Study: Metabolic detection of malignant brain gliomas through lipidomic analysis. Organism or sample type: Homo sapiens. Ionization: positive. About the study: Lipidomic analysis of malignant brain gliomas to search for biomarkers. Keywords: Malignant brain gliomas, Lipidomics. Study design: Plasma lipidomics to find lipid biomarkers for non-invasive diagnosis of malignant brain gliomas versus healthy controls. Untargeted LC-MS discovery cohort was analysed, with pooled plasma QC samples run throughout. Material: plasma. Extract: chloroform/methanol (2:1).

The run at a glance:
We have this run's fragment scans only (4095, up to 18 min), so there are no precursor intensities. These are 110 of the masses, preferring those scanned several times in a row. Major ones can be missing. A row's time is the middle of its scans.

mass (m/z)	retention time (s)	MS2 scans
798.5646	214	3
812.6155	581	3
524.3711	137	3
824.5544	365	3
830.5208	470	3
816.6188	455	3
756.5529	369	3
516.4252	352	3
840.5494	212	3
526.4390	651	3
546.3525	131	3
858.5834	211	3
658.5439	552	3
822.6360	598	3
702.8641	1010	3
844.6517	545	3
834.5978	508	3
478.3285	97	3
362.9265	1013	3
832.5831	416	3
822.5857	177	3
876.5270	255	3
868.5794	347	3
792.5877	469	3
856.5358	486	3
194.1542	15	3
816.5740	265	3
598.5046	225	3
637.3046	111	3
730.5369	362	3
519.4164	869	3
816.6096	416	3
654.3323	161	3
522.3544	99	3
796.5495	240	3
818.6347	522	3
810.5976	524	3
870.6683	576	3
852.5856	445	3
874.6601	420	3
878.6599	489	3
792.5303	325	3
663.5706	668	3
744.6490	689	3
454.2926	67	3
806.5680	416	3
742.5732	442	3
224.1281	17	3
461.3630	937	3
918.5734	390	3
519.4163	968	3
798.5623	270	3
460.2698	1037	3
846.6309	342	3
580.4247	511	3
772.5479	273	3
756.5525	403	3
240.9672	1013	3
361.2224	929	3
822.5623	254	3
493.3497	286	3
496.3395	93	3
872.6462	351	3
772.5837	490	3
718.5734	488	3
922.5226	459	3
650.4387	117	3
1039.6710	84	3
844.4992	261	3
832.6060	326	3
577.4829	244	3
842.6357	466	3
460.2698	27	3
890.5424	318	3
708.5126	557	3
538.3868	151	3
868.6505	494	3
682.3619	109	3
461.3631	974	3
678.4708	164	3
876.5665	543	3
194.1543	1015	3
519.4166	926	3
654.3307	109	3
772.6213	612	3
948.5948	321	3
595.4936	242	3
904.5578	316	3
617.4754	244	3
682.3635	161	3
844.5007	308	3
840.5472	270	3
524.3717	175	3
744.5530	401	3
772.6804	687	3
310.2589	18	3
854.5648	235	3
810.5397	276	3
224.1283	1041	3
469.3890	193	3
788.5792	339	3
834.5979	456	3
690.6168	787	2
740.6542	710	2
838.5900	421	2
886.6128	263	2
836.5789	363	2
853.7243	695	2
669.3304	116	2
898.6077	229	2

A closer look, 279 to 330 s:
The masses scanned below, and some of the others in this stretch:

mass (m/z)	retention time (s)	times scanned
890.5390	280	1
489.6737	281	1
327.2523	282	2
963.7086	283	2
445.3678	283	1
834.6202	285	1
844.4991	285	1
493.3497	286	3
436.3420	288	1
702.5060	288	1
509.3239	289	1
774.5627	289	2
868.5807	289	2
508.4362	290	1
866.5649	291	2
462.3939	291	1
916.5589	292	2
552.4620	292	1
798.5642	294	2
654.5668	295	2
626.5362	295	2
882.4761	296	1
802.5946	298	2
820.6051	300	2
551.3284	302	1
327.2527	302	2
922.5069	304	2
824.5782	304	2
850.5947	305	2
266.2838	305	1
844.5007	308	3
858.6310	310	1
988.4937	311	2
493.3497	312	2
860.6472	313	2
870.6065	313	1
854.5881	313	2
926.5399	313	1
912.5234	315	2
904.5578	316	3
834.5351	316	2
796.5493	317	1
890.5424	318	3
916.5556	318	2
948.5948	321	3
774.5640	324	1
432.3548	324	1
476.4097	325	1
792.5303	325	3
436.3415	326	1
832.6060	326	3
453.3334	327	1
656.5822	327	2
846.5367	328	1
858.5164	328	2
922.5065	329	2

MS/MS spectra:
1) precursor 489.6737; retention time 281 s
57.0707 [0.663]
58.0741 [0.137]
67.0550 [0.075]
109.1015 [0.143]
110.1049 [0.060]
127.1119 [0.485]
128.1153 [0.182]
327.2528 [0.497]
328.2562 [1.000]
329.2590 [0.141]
Fragments with one fitting formula: 109.1015 C8H13+, 67.0550 C5H7+, 57.0707 C4H9+. Formula: undetermined. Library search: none.

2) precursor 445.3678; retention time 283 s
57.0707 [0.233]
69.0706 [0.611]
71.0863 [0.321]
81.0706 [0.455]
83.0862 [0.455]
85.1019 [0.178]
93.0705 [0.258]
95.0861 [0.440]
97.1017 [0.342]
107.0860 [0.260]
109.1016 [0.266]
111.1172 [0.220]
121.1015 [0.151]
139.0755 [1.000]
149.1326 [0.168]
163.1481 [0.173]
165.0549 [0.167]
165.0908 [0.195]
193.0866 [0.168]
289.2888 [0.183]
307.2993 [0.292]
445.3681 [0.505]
Composition C29H49O3+; not identified further.

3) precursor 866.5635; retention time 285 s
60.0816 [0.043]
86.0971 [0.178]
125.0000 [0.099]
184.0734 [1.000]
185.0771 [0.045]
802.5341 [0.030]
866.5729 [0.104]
Precursor ion composition C51H81NO8P+; no structure assigned.

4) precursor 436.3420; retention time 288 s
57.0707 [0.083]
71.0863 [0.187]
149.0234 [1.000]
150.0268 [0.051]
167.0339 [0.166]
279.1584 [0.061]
C26H46NO4+; most likely C26H42O4 as [M+NH4]+. No structure assigned.
Chance of each structure for C26H42O4 [M+NH4]+:
- Dinonyl phthalate, CCCCCCCCCOC(=O)c1ccccc1C(=O)OCCCCCCCCC (0.11)
- Octyl decyl phthalate, CCCCCCCCCCOC(=O)c1ccccc1C(=O)OCCCCCCCC (0.05)
- 1-O-heptyl 2-O-undecyl benzene-1,2-dicarboxylate, CCCCCCCCCCCOC(=O)c1ccccc1C(=O)OCCCCCCC (0.04)
- bis(2-ethylheptyl) benzene-1,2-dicarboxylate, CCCCCC(CC)COC(=O)c1ccccc1C(=O)OCC(CC)CCCCC (0.03)
- something else (0.77)

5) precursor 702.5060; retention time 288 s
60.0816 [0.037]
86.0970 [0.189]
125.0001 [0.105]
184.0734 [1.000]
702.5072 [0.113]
Level 3: PC 30:2 | C38H72NO8P | [M+H]+.

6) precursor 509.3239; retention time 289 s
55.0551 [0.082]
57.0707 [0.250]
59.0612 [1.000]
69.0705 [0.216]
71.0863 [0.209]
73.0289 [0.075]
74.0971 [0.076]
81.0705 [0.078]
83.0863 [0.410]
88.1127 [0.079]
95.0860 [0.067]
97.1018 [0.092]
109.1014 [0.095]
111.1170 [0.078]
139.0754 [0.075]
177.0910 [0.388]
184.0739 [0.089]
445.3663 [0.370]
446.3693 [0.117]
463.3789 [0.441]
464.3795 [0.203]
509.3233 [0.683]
Composition C27H50KO6+; not identified further. This ion alone may not settle the call.

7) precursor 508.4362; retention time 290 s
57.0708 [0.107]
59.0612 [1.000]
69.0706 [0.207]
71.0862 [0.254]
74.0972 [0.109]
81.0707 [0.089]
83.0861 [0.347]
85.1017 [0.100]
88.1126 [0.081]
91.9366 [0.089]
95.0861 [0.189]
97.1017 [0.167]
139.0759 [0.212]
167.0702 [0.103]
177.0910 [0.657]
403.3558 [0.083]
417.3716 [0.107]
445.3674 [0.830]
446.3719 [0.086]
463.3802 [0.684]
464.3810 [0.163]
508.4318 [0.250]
Precursor loses C2H7N to 463.3802. Ion formula probably C31H58NO4+. This spectrum alone may not be enough to confirm it.

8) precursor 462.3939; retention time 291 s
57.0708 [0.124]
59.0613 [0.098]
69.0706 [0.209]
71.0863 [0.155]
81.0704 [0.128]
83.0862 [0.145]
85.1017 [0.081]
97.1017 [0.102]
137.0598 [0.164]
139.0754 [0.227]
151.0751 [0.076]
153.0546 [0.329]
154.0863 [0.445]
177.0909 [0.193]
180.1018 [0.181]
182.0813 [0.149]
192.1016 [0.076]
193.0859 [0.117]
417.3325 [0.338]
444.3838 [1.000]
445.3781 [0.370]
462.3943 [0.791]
Precursor loses H2O to 444.3838. Ion formula probably C29H52NO3+.

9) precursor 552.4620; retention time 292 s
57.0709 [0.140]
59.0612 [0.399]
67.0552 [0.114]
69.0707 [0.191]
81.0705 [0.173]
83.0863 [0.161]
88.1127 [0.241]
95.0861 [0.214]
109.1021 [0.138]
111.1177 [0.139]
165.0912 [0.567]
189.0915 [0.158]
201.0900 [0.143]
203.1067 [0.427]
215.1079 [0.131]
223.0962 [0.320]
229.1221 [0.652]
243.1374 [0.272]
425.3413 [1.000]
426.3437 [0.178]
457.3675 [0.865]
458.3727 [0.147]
Composition C33H62NO5+; not identified further.

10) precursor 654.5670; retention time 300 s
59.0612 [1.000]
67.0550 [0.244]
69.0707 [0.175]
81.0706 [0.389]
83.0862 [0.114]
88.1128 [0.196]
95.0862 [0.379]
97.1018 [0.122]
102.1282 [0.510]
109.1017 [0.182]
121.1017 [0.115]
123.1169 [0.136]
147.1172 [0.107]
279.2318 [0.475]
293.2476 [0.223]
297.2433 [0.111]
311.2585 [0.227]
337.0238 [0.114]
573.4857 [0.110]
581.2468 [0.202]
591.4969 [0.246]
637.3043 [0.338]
Ion formula probably C39H76NO6+.

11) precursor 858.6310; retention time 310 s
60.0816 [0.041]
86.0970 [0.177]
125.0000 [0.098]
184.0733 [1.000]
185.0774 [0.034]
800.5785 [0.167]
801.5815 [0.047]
The ion is best explained as C51H89NO7P+.

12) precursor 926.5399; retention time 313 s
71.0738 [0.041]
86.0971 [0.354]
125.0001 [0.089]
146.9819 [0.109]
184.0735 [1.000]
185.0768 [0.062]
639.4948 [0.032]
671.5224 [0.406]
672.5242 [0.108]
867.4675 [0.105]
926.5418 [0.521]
Precursor loses C3H9N to 867.4675. Fragments with one fitting formula: 86.0971 C5H12N+. Formula: undetermined. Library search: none.

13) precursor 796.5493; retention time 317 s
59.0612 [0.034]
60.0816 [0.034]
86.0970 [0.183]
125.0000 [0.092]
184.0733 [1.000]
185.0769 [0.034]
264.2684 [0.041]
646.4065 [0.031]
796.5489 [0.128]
C44H79NO9P+; most likely C44H78NO9P as [M+H]+. No structure assigned. Likely class: Glycerophospholipids.

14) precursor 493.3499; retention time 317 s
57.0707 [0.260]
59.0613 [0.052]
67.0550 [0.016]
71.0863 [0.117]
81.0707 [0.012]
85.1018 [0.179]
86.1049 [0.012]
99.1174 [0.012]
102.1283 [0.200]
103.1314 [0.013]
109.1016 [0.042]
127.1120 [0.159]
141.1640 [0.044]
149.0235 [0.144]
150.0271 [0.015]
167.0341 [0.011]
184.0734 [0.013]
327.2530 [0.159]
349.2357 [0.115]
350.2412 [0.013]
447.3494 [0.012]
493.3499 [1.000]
Ion formula probably C27H50NaO6+.

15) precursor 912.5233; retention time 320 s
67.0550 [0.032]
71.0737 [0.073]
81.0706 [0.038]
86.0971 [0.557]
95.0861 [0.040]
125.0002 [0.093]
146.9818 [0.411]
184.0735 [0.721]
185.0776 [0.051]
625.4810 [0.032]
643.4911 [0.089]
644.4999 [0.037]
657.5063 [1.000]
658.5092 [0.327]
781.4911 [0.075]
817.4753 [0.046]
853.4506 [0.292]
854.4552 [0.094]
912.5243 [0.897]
Precursor loses C3H9N to 853.4506. Fragments with one fitting formula: 86.0971 C5H12N+. Formula: undetermined. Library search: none.

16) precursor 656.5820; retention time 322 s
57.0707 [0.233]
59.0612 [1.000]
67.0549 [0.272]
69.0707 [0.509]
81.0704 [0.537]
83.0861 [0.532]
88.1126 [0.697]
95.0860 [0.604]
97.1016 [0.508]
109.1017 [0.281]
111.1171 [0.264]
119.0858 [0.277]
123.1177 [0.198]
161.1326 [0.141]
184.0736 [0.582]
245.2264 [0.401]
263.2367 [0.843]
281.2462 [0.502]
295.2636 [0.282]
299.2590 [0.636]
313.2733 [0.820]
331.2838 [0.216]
Fragments with one fitting formula: 95.0860 C7H11+, 88.1126 C5H14N+, 83.0861 C6H11+, 81.0704 C6H9+, 59.0612 C2H7N2+. Formula: undetermined. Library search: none.

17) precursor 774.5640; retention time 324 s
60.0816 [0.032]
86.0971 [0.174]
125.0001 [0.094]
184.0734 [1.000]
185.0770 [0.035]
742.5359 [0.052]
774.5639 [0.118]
C42H81NO9P+; most likely C42H80NO9P as [M+H]+. No structure assigned. Likely class: Glycerophospholipids.

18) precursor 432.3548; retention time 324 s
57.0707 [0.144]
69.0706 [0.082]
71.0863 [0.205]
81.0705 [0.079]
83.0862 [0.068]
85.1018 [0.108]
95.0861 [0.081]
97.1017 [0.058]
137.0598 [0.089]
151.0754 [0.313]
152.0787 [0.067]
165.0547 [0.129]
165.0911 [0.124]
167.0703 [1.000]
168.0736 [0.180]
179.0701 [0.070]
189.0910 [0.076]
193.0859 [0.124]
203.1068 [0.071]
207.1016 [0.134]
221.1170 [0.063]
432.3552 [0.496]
Composition C28H47O3+; not identified further. What was isolated is the M+1 isotope of that ion.

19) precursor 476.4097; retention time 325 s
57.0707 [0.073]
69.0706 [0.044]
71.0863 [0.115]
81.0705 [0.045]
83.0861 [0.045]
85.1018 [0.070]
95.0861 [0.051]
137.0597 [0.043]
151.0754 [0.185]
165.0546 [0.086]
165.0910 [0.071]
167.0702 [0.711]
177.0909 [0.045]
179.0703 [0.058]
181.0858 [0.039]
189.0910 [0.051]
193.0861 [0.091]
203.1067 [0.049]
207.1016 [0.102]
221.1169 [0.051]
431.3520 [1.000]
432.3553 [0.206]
Ion formula probably C30H54NO3+. This spectrum alone may not be enough to confirm it.

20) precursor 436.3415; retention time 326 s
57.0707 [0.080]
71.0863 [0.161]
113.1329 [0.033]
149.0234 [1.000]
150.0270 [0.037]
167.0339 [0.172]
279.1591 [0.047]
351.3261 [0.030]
C26H46NO4+; most likely C26H42O4 as [M+NH4]+. No structure assigned.
Chance of each structure for C26H42O4 [M+NH4]+:
- Dinonyl phthalate, CCCCCCCCCOC(=O)c1ccccc1C(=O)OCCCCCCCCC (0.11)
- Octyl decyl phthalate, CCCCCCCCCCOC(=O)c1ccccc1C(=O)OCCCCCCCC (0.05)
- 1-O-heptyl 2-O-undecyl benzene-1,2-dicarboxylate, CCCCCCCCCCCOC(=O)c1ccccc1C(=O)OCCCCCCC (0.04)
- bis(2-ethylheptyl) benzene-1,2-dicarboxylate, CCCCCC(CC)COC(=O)c1ccccc1C(=O)OCC(CC)CCCCC (0.03)
- something else (0.77)

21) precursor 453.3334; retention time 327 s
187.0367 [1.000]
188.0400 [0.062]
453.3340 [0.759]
Ion formula probably C28H46NaO3+.
Chance of each structure for C28H46O3 [M+Na]+:
- Cc1c(O)cc2c(c1C=O)OC(C)(CCCC(C)CCCC(C)CCCC(C)C)CC2 (0.11)
- Cc1cc(O)c(C=O)c2c1OC(C)(CCCC(C)CCCC(C)CCCC(C)C)CC2 (0.10)
- CC(=O)c1c(O)ccc2c1OC(C)(CCCC(C)CCCC(C)CCCC(C)C)CC2 (0.06)
- CC(=O)c1cc2c(cc1O)OC(C)(CCCC(C)CCCC(C)CCCC(C)C)CC2 (0.04)
- something else (0.69)

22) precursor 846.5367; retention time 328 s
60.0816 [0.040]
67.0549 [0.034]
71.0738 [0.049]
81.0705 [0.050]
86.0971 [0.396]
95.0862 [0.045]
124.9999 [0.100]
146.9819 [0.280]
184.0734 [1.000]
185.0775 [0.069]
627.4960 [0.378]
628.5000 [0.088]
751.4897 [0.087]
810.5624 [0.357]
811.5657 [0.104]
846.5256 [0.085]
Precursor loses HCl to 810.5624. Fragments with one fitting formula: 86.0971 C5H12N+. Formula: undetermined. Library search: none.

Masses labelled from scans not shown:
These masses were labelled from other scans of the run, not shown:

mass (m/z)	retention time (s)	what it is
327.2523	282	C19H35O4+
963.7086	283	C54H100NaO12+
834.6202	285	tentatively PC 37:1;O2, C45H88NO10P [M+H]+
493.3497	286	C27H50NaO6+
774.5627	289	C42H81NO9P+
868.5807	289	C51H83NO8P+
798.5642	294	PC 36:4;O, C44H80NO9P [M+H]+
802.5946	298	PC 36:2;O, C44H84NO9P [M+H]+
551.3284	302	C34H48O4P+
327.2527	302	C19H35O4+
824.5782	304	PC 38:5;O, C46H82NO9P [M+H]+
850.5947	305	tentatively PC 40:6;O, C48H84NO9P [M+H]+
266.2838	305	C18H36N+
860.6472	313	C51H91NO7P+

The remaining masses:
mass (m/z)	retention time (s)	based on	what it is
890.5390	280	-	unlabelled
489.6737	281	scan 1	unlabelled
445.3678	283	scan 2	C29H49O3+
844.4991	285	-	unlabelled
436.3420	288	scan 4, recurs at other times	probably C26H42O4 [M+NH4]+ (perhaps background, or a peak's tail)
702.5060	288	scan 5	PC 30:2, C38H72NO8P [M+H]+
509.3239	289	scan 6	probably C27H50KO6+
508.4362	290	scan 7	tentatively C31H58NO4+
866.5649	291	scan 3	C51H81NO8P+
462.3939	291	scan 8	tentatively C29H52NO3+
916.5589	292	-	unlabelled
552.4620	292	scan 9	C33H62NO5+
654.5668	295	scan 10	tentatively C39H76NO6+
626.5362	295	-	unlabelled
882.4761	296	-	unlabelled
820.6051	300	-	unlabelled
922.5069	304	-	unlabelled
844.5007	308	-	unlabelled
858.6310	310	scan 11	C51H89NO7P+
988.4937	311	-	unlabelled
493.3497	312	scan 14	tentatively C27H50NaO6+
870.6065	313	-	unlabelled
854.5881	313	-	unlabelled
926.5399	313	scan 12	unlabelled
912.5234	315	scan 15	unlabelled
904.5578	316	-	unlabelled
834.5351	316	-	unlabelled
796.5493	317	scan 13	probably C44H78NO9P [M+H]+
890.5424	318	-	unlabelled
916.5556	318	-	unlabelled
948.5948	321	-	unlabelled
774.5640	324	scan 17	probably C42H80NO9P [M+H]+
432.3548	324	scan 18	perhaps an isotope peak of C28H47O3+
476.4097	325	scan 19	tentatively C30H54NO3+
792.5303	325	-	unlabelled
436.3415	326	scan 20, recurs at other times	probably C26H42O4 [M+NH4]+ (perhaps background, or a peak's tail)
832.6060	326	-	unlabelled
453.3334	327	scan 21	tentatively C28H46NaO3+
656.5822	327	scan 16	unlabelled
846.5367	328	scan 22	unlabelled
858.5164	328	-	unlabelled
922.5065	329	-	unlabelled